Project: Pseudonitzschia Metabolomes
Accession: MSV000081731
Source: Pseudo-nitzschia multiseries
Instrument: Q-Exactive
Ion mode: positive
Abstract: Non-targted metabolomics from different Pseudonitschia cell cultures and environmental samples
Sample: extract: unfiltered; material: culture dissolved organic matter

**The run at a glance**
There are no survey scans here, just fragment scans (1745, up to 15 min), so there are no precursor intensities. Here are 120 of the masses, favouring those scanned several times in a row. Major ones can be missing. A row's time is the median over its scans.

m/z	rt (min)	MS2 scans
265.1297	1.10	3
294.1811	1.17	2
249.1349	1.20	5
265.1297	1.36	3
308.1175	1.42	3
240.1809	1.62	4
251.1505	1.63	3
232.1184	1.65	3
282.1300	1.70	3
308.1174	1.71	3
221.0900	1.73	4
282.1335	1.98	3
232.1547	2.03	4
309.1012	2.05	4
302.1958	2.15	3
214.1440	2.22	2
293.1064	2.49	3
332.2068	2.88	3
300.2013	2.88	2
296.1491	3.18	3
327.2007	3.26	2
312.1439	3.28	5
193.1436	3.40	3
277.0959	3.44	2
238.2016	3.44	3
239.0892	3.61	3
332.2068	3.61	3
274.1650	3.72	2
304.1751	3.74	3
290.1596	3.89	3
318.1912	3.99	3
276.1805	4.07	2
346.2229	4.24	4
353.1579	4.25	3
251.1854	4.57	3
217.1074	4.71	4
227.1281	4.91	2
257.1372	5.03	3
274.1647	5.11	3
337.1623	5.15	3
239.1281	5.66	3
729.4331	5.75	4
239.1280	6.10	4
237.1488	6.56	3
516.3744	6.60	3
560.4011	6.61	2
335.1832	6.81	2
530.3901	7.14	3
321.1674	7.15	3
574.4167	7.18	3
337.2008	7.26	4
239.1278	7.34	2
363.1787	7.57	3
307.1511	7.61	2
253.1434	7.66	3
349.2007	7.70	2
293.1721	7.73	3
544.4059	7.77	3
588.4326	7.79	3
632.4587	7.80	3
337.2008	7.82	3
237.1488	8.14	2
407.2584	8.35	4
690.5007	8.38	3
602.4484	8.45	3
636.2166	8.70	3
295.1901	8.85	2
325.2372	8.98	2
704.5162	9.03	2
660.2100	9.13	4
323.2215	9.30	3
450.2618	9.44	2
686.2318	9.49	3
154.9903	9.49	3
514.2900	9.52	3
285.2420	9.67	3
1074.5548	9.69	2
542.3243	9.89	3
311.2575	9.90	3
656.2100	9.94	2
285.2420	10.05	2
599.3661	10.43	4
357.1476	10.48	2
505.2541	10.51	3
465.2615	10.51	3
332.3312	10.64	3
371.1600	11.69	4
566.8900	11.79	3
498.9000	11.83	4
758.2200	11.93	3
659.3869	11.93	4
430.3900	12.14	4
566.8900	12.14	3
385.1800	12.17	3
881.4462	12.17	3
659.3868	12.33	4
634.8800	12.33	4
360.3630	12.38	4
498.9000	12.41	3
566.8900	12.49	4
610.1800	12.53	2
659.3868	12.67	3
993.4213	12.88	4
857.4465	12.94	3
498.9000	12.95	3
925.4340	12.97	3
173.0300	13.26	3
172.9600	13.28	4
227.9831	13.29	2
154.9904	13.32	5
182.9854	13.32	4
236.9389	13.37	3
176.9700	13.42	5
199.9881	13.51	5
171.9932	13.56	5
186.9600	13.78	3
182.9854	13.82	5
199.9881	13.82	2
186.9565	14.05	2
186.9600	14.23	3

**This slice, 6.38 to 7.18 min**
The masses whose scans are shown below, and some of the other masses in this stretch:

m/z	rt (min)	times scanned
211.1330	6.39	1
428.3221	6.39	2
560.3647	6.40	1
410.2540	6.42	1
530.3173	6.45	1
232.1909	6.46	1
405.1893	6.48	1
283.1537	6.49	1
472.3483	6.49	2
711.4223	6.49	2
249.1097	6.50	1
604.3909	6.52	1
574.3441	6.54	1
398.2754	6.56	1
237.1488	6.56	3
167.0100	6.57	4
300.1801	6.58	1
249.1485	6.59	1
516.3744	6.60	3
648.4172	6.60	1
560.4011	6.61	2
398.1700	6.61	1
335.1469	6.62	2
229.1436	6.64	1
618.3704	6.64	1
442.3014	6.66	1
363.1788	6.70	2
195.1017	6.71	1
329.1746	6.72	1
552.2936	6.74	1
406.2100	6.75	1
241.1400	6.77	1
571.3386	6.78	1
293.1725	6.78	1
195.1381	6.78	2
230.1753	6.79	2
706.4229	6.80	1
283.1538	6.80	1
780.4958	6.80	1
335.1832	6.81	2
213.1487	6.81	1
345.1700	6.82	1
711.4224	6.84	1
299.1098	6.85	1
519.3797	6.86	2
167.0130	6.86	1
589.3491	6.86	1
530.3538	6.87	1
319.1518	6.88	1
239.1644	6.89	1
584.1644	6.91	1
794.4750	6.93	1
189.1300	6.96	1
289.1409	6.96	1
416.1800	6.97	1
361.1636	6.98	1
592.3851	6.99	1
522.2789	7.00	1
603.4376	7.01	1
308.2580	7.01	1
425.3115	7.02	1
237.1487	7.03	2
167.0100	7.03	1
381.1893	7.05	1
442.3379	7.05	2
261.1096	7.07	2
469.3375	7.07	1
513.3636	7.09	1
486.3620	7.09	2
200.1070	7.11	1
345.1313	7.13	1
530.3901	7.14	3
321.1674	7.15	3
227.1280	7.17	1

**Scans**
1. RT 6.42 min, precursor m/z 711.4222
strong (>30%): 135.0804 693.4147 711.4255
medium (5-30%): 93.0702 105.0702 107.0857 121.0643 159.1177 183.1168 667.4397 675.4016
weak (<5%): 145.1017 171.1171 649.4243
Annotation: Best ion formula, uncertain: C40H59N2O9+. Another ion of the same compound would help confirm this. (p = 0.58).
Annotated peaks:
  93.0702 C7H9+
  105.0702 C8H9+
  107.0857 C8H11+
  121.0643 C8H9O+
  135.0804 C9H11O+
  145.1017 C11H13+
  159.1177 C12H15+
  171.1171 C13H15+
  183.1168 C14H15+
  649.4243 C39H57N2O6+
  675.4016 C40H55N2O7+
  693.4147 C40H57N2O8+
  711.4255 precursor

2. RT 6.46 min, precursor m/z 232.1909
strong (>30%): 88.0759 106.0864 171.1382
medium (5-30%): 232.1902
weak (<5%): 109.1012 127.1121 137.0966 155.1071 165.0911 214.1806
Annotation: Likely N,N-bis(2-hydroxyethyl)octanamide, CCCCCCCC(=O)N(CCO)CCO (C12H25NO3, [M+H]+). (p = 0.78). Class: Fatty Acyls.
Annotated peaks:
  88.0759 C4H10NO+
  106.0864 C4H12NO2+ (*N(CCO)CCO)
  171.1382 C10H19O2+
  214.1806 C12H24NO2+
  232.1902 precursor
Chance of each structure for C12H25NO3 [M+H]+:
  78% N,N-bis(2-hydroxyethyl)octanamide, CCCCCCCC(=O)N(CCO)CCO
  22% not listed

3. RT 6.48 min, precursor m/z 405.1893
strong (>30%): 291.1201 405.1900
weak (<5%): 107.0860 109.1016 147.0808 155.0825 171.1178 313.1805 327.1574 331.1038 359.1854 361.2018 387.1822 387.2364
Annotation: C20H30NaO7+; most likely C20H30O7 as [M+Na]+. No structure assigned. (p = 0.71).
Annotated peaks:
  147.0808 C10H11O+
  171.1178 C13H15+
  291.1201 C14H20NaO5+
  405.1900 precursor

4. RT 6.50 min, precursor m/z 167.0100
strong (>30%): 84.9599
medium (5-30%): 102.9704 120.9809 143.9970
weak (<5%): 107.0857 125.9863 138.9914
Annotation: Reads as calcium adduct ion (CaC3H8N2O2Na+). (p = 0.86)

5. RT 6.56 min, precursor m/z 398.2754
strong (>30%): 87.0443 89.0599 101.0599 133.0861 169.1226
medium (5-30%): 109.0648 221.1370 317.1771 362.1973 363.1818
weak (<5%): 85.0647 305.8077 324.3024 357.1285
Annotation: C18H40NO8+; most likely C18H36O8 as [M+NH4]+. No structure assigned. A better scan would help confirm this. (p = 0.90).
Annotated peaks:
  85.0647 C5H9O+
  87.0443 C4H7O2+
  89.0599 C4H9O2+
  101.0599 C5H9O2+
  109.0648 C7H9O+
  133.0861 C6H13O3+
  169.1226 C10H17O2+

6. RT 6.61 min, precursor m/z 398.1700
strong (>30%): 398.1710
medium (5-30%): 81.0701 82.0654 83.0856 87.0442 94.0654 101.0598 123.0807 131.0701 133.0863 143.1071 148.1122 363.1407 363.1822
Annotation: By mass alone: 148.1122 C10H14N+, 143.1071 C8H15O2+, 133.0863 C6H13O3+, 123.0807 C8H11O+, 101.0598 C5H9O2+, 94.0654 C6H8N+, 87.0442 C4H7O2+, 83.0856 C6H11+, 82.0654 C5H8N+, 81.0701 C6H9+. Often a marker: 133.0863 (polyethylene glycol unit); isomers are possible.

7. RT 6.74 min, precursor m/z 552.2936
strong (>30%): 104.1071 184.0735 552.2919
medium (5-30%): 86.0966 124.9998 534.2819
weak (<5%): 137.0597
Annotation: Candidate ion formulas, none certain: C30H43NNaO7+ 0.70. Top candidate: [M+Na]+ of C30H43NO7. If C30H43NNaO7+: peaks explained: 534.2819 C30H41NNaO6+, 104.1071 C5H14NO+, 86.0966 C5H12N+.

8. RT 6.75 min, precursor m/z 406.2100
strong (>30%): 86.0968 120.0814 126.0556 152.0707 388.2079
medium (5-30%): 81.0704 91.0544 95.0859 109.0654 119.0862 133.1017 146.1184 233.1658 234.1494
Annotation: By mass alone: 152.0707 C8H10NO2+, 146.1184 C7H16NO2+, 133.1017 C10H13+, 126.0556 C6H8NO2+, 120.0814 C8H10N+, 119.0862 C9H11+, 109.0654 C7H9O+, 95.0859 C7H11+, 91.0544 C7H7+, 86.0968 C5H12N+, 81.0704 C6H9+. Often a marker: 120.0814 (phenylalanine immonium), 91.0544 (benzyl or tropylium), 86.0968 (leucine or isoleucine immonium); isomers are possible.

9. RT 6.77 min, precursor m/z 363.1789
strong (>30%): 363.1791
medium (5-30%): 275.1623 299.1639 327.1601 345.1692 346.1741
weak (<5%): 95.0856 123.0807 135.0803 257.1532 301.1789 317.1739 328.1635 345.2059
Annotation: Best ion formula, uncertain: C20H27O6+. A better scan would help confirm this. (p = 0.82).
Annotated peaks:
  95.0856 C7H11+
  123.0807 C8H11O+
  135.0803 C9H11O+
  257.1532 C17H21O2+
  299.1639 C19H23O3+
  301.1789 C19H25O3+
  317.1739 C19H25O4+
  327.1601 C20H23O4+
  345.1692 C20H25O5+
  363.1791 precursor

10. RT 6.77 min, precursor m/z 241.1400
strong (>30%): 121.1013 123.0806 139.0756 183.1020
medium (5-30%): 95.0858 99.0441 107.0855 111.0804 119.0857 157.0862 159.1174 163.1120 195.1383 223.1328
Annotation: Unassigned.

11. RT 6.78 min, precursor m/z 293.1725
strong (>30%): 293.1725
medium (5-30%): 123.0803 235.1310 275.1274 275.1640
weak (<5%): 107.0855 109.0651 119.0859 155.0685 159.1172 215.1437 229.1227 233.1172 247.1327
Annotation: Best ion formula, uncertain: C15H26NaO4+. (p = 0.65).
Annotated peaks:
  107.0855 C8H11+
  109.0651 C7H9O+
  119.0859 C9H11+
  123.0803 C8H11O+
  155.0685 C6H12NaO3+
  159.1172 C12H15+
  215.1437 C15H19O+
  235.1310 C12H20NaO3+
  293.1725 precursor

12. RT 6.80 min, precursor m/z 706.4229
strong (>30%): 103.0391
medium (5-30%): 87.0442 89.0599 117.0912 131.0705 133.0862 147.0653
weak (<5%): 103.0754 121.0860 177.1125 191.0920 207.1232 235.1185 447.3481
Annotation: C31H64NO16+; most likely C31H60O16 as [M+NH4]+. No structure assigned. (p = 0.99). Class: Carboxylic acids and derivatives.
Annotated peaks:
  87.0442 C4H7O2+
  89.0599 C4H9O2+
  103.0391 C4H7O3+
  103.0754 C5H11O2+
  117.0912 C6H13O2+
  131.0705 C6H11O3+
  133.0862 C6H13O3+
  147.0653 C6H11O4+
  177.1125 C8H17O4+
  235.1185 C10H19O6+
Chance of each structure for C31H60O16 [M+NH4]+:
  11% COC(=O)COCCOCCOCCOCCOCCOCCOCCOCCOCCOCCOCCOCC(=O)OC(C)(C)C
  7% CC(C)(C)OC(=O)CCOCCOCCOCCOCCOCCOCCOCCOCCOCCOCCOCCOCC(=O)O
  82% not listed

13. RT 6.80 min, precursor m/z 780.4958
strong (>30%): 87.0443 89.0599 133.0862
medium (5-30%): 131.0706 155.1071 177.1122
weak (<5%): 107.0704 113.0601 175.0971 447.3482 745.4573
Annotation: C35H74NO17+; most likely C35H70O17 as [M+NH4]+. No structure assigned. (p = 0.84).
Annotated peaks:
  87.0443 C4H7O2+
  89.0599 C4H9O2+
  131.0706 C6H11O3+
  133.0862 C6H13O3+
  155.1071 C9H15O2+
  175.0971 C8H15O4+
  177.1122 C8H17O4+
  745.4573 C35H69O16+
Chance of each structure for C35H70O17 [M+NH4]+:
  31% C=CCOCCOCCOCCOCCOCCOCCOCCOCCOCCOCCOCCOCCOCCOCCOCCOCCO
  69% not listed

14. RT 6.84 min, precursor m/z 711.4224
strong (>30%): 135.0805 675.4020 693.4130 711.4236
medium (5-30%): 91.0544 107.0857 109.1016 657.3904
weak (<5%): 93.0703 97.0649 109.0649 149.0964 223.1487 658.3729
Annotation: Best ion formula, uncertain: C40H59N2O9+. (p = 0.58).
Annotated peaks:
  91.0544 C7H7+
  93.0703 C7H9+
  97.0649 C6H9O+
  107.0857 C8H11+
  109.0649 C7H9O+
  109.1016 C8H13+
  135.0805 C9H11O+
  149.0964 C10H13O+
  223.1487 C17H19+
  657.3904 C40H53N2O6+
  658.3729 C40H52NO7+
  675.4020 C40H55N2O7+
  693.4130 C40H57N2O8+
  711.4236 precursor

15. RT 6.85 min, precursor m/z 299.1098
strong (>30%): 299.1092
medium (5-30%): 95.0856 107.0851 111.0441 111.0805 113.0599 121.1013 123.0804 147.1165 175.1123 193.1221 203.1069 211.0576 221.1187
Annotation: By mass alone: 147.1165 C11H15+, 121.1013 C9H13+, 113.0599 C6H9O2+, 111.0805 C7H11O+, 111.0441 C6H7O2+, 107.0851 C8H11+, 95.0856 C7H11+.

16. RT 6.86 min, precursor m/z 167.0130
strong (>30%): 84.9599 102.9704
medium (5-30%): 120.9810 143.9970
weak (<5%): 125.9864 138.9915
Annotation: Likely inorganic or metal-containing ion. (p = 0.80)

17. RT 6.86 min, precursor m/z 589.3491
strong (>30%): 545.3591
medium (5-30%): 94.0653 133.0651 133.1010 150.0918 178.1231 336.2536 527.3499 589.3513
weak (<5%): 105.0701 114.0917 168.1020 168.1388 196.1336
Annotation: Best ion formula, uncertain: C32H49N2O8+. (p = 0.79).
Annotated peaks:
  94.0653 C6H8N+
  105.0701 C8H9+
  114.0917 C6H12NO+
  133.0651 C9H9O+
  133.1010 C10H13+
  150.0918 C9H12NO+
  168.1020 C9H14NO2+
  178.1231 C11H16NO+
  196.1336 C11H18NO2+
  336.2536 C20H34NO3+
  527.3499 C31H47N2O5+
  545.3591 C31H49N2O6+
  589.3513 precursor

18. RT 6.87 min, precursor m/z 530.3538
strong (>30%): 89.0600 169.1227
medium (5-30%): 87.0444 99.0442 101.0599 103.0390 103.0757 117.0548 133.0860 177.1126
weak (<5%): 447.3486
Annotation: Best ion formula, uncertain: C24H52NO11+. (p = 0.51).
Annotated peaks:
  87.0444 C4H7O2+
  89.0600 C4H9O2+
  99.0442 C5H7O2+
  101.0599 C5H9O2+
  103.0390 C4H7O3+
  103.0757 C5H11O2+
  117.0548 C5H9O3+
  133.0860 C6H13O3+
  169.1227 C10H17O2+
  177.1126 C8H17O4+

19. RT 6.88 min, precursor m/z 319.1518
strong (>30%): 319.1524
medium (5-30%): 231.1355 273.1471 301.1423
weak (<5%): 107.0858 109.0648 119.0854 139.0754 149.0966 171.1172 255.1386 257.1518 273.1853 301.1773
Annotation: C16H24NaO5+; most likely C16H24O5 as [M+Na]+. No structure assigned. (p = 0.80).
Annotated peaks:
  107.0858 C8H11+
  109.0648 C7H9O+
  119.0854 C9H11+
  139.0754 C8H11O2+
  149.0966 C10H13O+
  171.1172 C13H15+
  231.1355 C13H20NaO2+
  257.1518 C15H22NaO2+
  273.1471 C15H22NaO3+
  301.1423 C16H22NaO4+
  319.1524 precursor

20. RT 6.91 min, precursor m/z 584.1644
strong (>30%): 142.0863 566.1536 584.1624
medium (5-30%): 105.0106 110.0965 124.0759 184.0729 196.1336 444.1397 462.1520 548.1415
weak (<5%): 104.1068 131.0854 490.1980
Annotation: Neutral losses: H2O to 566.1536. By mass alone: 142.0863 C7H12NO2+, 124.0759 C7H10NO+, 110.0965 C7H12N+.

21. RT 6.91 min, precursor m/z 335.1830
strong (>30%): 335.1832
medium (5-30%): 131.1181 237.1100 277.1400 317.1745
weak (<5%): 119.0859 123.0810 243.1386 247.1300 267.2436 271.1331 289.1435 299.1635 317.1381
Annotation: Best ion formula, uncertain: C17H28NaO5+. A better scan would help confirm this. (p = 0.85).
Annotated peaks:
  119.0859 C9H11+
  123.0810 C8H11O+
  237.1100 C11H18NaO4+
  243.1386 C16H19O2+
  247.1300 C13H20NaO3+
  277.1400 C14H22NaO4+
  335.1832 precursor
Chance of each structure for C17H28O5 [M+Na]+:
  18% Arteether, CCOC1OC2OC3(C)CCC4C(C)CCC(C1C)C24OO3
  82% not listed

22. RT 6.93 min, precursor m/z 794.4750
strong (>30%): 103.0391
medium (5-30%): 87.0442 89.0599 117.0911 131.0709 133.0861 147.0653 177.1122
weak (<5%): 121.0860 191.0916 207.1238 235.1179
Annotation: By mass alone: 133.0861 C6H13O3+, 131.0709 C6H11O3+, 117.0911 C6H13O2+, 103.0391 C4H7O3+, 89.0599 C4H9O2+, 87.0442 C4H7O2+. Often a marker: 133.0861 (polyethylene glycol unit), 89.0599 (polyethylene glycol unit); isomers are possible.

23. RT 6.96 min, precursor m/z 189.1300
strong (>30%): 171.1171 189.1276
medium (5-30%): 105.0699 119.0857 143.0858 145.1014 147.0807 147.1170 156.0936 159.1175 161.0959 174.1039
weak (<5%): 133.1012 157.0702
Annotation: C13H17O+; most likely C13H16O as [M+H]+. No structure assigned. (p = 0.71).
Annotated peaks:
  105.0699 C8H9+
  119.0857 C9H11+
  133.1012 C10H13+
  143.0858 C11H11+
  145.1014 C11H13+
  147.0807 C10H11O+
  147.1170 C11H15+
  156.0936 C12H12+•
  159.1175 C12H15+
  161.0959 C11H13O+
  171.1171 C13H15+
  189.1276 precursor

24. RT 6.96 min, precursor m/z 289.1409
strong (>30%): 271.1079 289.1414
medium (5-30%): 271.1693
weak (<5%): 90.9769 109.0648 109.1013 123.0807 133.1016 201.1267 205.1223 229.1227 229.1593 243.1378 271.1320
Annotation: C15H22NaO4+; most likely C15H22O4 as [M+Na]+. No structure assigned.

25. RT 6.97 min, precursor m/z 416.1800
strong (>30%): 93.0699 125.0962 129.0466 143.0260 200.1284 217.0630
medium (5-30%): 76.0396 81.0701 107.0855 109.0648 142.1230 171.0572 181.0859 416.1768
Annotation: By mass alone: 142.1230 C8H16NO+, 125.0962 C8H13O+, 107.0855 C8H11+, 93.0699 C7H9+, 81.0701 C6H9+, 76.0396 C2H6NO2+.

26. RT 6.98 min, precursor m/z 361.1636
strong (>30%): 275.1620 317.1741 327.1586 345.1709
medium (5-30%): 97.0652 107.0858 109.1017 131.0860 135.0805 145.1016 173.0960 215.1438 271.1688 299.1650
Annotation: Best ion formula, uncertain: C20H25O6+. A better scan would help confirm this. (p = 0.77).
Annotated peaks:
  97.0652 C6H9O+
  107.0858 C8H11+
  109.1017 C8H13+
  131.0860 C10H11+
  135.0805 C9H11O+
  145.1016 C11H13+
  173.0960 C12H13O+
  215.1438 C15H19O+
  271.1688 C18H23O2+
  299.1650 C19H23O3+
  317.1741 C19H25O4+

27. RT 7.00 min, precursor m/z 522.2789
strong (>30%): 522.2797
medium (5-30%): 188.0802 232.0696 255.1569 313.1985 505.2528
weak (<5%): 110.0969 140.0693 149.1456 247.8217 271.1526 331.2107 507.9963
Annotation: Neutral losses: NH3 to 505.2528. Candidate ion formulas, none certain: C24H41N3NaO8+ 0.60. Top candidate: [M+Na]+ of C24H41N3O8. If C24H41N3NaO8+: assigned ions: 505.2528 C24H38N2NaO8+, 271.1526 C12H24NaO5+, 255.1569 C12H24NaO4+, 232.0696 C9H11N3NaO3+, 188.0802 C8H11N3NaO+, 110.0969 C7H12N+.

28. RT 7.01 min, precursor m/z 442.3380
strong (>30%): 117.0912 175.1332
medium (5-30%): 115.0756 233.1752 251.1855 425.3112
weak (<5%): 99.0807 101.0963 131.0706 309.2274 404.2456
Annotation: Likely PPG (7), CC(O)COC(C)COC(C)COC(C)COC(C)COC(C)COC(C)CO (C21H44O8, [M+NH4]+). (p = 0.76). Class: Organooxygen compounds.
Annotated peaks:
  115.0756 C6H11O2+
  117.0912 C6H13O2+
  175.1332 C9H19O3+
  233.1752 C12H25O4+
  251.1855 C12H27O5+
  425.3112 C21H45O8+
Chance of each structure for C21H44O8 [M+NH4]+:
  76% PPG (7), CC(O)COC(C)COC(C)COC(C)COC(C)COC(C)COC(C)CO
  4% CC(O)COCC(C)OCC(C)OCC(C)OCC(C)OCC(C)OCC(C)O
  20% not listed

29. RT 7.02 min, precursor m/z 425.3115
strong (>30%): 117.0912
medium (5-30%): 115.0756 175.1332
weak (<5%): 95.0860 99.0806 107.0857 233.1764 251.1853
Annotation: Elutes with scan 28, and the two masses fit one molecule, C21H44O8, as [M+NH4]+ there and [M+H]+ here. [M+H]+ of C21H44O8; best candidate, uncertain: PPG (7), CC(O)COC(C)COC(C)COC(C)COC(C)COC(C)COC(C)CO. (p = 0.69). Class: Organooxygen compounds.
Annotated peaks:
  115.0756 C6H11O2+
  117.0912 C6H13O2+
  175.1332 C9H19O3+
Chance of each structure for C21H44O8 [M+H]+:
  69% PPG (7), CC(O)COC(C)COC(C)COC(C)COC(C)COC(C)COC(C)CO
  7% CC(O)COCC(C)OCC(C)OCC(C)OCC(C)OCC(C)OCC(C)O
  6% OCCCOCCCOCCCOCCCOCCCOCCCOCCCO
  18% not listed

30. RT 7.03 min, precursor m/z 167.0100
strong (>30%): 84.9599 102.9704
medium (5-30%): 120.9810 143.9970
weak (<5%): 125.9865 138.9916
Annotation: Reads as calcium adduct ion (CaC3H8N2O2Na+). (p = 0.86)

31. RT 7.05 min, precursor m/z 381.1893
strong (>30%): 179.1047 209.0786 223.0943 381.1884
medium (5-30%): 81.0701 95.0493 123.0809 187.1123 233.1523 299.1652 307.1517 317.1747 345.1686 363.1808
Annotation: By mass alone: 123.0809 C8H11O+, 95.0493 C6H7O+, 81.0701 C6H9+. Candidate ion formulas, none certain: C18H30NaO7+ 0.14.

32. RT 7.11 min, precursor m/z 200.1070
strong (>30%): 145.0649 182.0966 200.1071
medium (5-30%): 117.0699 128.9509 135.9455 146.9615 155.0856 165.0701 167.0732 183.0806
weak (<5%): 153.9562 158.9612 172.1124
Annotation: C13H14NO+; most likely C13H13NO as [M+H]+. No structure assigned. (p = 0.87).
Annotated peaks:
  117.0699 C9H9+
  145.0649 C10H9O+
  155.0856 C12H11+
  165.0701 C13H9+
  167.0732 C12H9N+•
  172.1124 C12H14N+
  182.0966 C13H12N+
  183.0806 C13H11O+
  200.1071 precursor
Chance of each structure for C13H13NO [M+H]+:
  34% 2-(1-oxo-3,4-dihydro-2H-naphthalen-2-yl)propanenitrile, CC(C#N)C1CCc2ccccc2C1=O
  12% 3-(1-oxo-3,4-dihydro-2H-naphthalen-2-yl)propanenitrile, N#CCCC1CCc2ccccc2C1=O
  5% N#CCC1CCCc2ccccc2C1=O
  5% 3-(2-methyl-3-oxo-1H-inden-2-yl)propanenitrile, CC1(CCC#N)Cc2ccccc2C1=O
  44% not listed

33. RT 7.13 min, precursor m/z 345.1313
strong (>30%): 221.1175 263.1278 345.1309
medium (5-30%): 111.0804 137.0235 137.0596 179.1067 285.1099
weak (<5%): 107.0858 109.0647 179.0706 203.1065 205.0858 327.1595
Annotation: Best ion formula, uncertain: C17H22NaO6+. (p = 0.53).
Annotated peaks:
  111.0804 C7H11O+
  137.0235 C7H5O3+
  137.0596 C8H9O2+
  179.1067 C11H15O2+
  221.1175 C13H17O3+
  263.1278 C15H19O4+
  285.1099 C15H18NaO4+
  345.1309 precursor

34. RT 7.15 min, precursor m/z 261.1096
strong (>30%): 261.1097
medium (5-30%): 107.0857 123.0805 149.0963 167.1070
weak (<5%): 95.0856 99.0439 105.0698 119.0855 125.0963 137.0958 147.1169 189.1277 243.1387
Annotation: C13H18NaO4+; most likely C13H18O4 as [M+Na]+. No structure assigned. (p = 0.82).
Annotated peaks:
  95.0856 C7H11+
  99.0439 C5H7O2+
  105.0698 C8H9+
  107.0857 C8H11+
  119.0855 C9H11+
  123.0805 C8H11O+
  125.0963 C8H13O+
  137.0958 C9H13O+
  147.1169 C11H15+
  149.0963 C10H13O+
  167.1070 C10H15O2+
  261.1097 precursor

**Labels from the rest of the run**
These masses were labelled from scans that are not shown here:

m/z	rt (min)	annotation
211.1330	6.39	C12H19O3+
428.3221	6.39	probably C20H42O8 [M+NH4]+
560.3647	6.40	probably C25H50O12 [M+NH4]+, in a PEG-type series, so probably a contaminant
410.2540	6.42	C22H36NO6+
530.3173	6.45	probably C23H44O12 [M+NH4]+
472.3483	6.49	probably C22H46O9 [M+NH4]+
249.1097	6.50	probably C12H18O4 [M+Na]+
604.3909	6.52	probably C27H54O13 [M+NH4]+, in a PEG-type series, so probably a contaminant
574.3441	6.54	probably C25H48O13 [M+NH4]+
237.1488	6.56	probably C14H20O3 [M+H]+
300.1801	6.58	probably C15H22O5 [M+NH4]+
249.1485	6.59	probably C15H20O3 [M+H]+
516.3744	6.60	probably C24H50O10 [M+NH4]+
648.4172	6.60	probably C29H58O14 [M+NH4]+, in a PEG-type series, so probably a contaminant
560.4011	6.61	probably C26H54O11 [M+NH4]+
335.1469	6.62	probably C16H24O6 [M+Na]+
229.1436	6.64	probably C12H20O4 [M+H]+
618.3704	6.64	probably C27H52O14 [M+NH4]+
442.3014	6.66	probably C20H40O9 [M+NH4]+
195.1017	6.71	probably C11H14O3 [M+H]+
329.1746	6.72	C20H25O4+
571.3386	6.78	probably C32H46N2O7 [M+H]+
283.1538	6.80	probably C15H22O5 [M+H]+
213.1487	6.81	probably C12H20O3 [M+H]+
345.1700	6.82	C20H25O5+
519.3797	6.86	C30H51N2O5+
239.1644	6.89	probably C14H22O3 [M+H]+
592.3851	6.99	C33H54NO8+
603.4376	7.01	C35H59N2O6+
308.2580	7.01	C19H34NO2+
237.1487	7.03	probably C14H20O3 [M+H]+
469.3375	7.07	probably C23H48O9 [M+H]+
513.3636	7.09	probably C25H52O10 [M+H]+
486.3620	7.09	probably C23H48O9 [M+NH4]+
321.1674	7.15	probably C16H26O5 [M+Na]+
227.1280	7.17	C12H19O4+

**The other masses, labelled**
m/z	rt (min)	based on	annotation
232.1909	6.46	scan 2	likely N,N-bis(2-hydroxyethyl)octanamide, C12H25NO3 [M+H]+, usually a lab contaminant
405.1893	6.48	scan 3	probably C20H30O7 [M+Na]+
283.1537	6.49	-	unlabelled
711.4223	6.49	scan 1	tentatively C40H59N2O9+
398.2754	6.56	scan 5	probably C18H36O8 [M+NH4]+
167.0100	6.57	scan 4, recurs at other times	probably a calcium adduct ion (perhaps background, or a peak's tail)
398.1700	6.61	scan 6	unlabelled
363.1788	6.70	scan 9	tentatively C20H27O6+
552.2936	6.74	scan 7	unlabelled
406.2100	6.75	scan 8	unlabelled
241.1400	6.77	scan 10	unlabelled
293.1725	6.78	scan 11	tentatively C15H26NaO4+
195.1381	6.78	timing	probably [M+H-H2O]+ of the molecule that gives 213.1487 (C12H20O3)
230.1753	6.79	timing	probably [M+NH4]+ of the molecule that gives 213.1487 (C12H20O3)
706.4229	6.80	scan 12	probably C31H60O16 [M+NH4]+
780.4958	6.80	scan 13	probably C35H70O17 [M+NH4]+, in a PEG-type series, so probably a contaminant
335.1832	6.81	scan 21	tentatively C17H28NaO5+
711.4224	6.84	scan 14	tentatively C40H59N2O9+
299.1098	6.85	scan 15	unlabelled
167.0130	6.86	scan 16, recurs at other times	probably an inorganic or metal-containing ion (perhaps background, or a peak's tail)
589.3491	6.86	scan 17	tentatively C32H49N2O8+
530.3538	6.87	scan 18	tentatively C24H52NO11+
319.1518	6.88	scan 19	probably C16H24O5 [M+Na]+
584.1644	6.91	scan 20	unlabelled
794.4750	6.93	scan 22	unlabelled
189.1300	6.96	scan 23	probably C13H16O [M+H]+
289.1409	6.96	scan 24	probably C15H22O4 [M+Na]+
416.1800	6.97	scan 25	unlabelled
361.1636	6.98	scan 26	tentatively C20H25O6+
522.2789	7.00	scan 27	unlabelled
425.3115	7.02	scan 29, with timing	probably [M+H]+ of the molecule that gives 442.3379 (likely PPG (7)), usually a lab contaminant
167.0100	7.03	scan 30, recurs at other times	probably a calcium adduct ion (perhaps background, or a peak's tail)
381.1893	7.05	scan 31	unlabelled
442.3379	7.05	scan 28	likely PPG (7), C21H44O8 [M+NH4]+, usually a lab contaminant
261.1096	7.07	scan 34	probably C13H18O4 [M+Na]+
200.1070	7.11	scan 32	probably C13H13NO [M+H]+
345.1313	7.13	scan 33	tentatively C17H22NaO6+
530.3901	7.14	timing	probably [M+NH4]+ of the molecule that gives 513.3636 (C25H52O10)

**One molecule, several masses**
- At 6.81 min, 3 masses probably come from one molecule, C12H20O3: 213.1487 [M+H]+, 230.1753 [M+NH4]+ and 195.1381 [M+H-H2O]+.
- At 7.05 min, 2 masses probably come from one molecule, likely PPG (7) (C21H44O8), usually a lab contaminant: 442.3379 [M+NH4]+ and 425.3115 [M+H]+.
- At 7.09 min, 2 masses probably come from one molecule, C25H52O10: 513.3636 [M+H]+ and 530.3901 [M+NH4]+.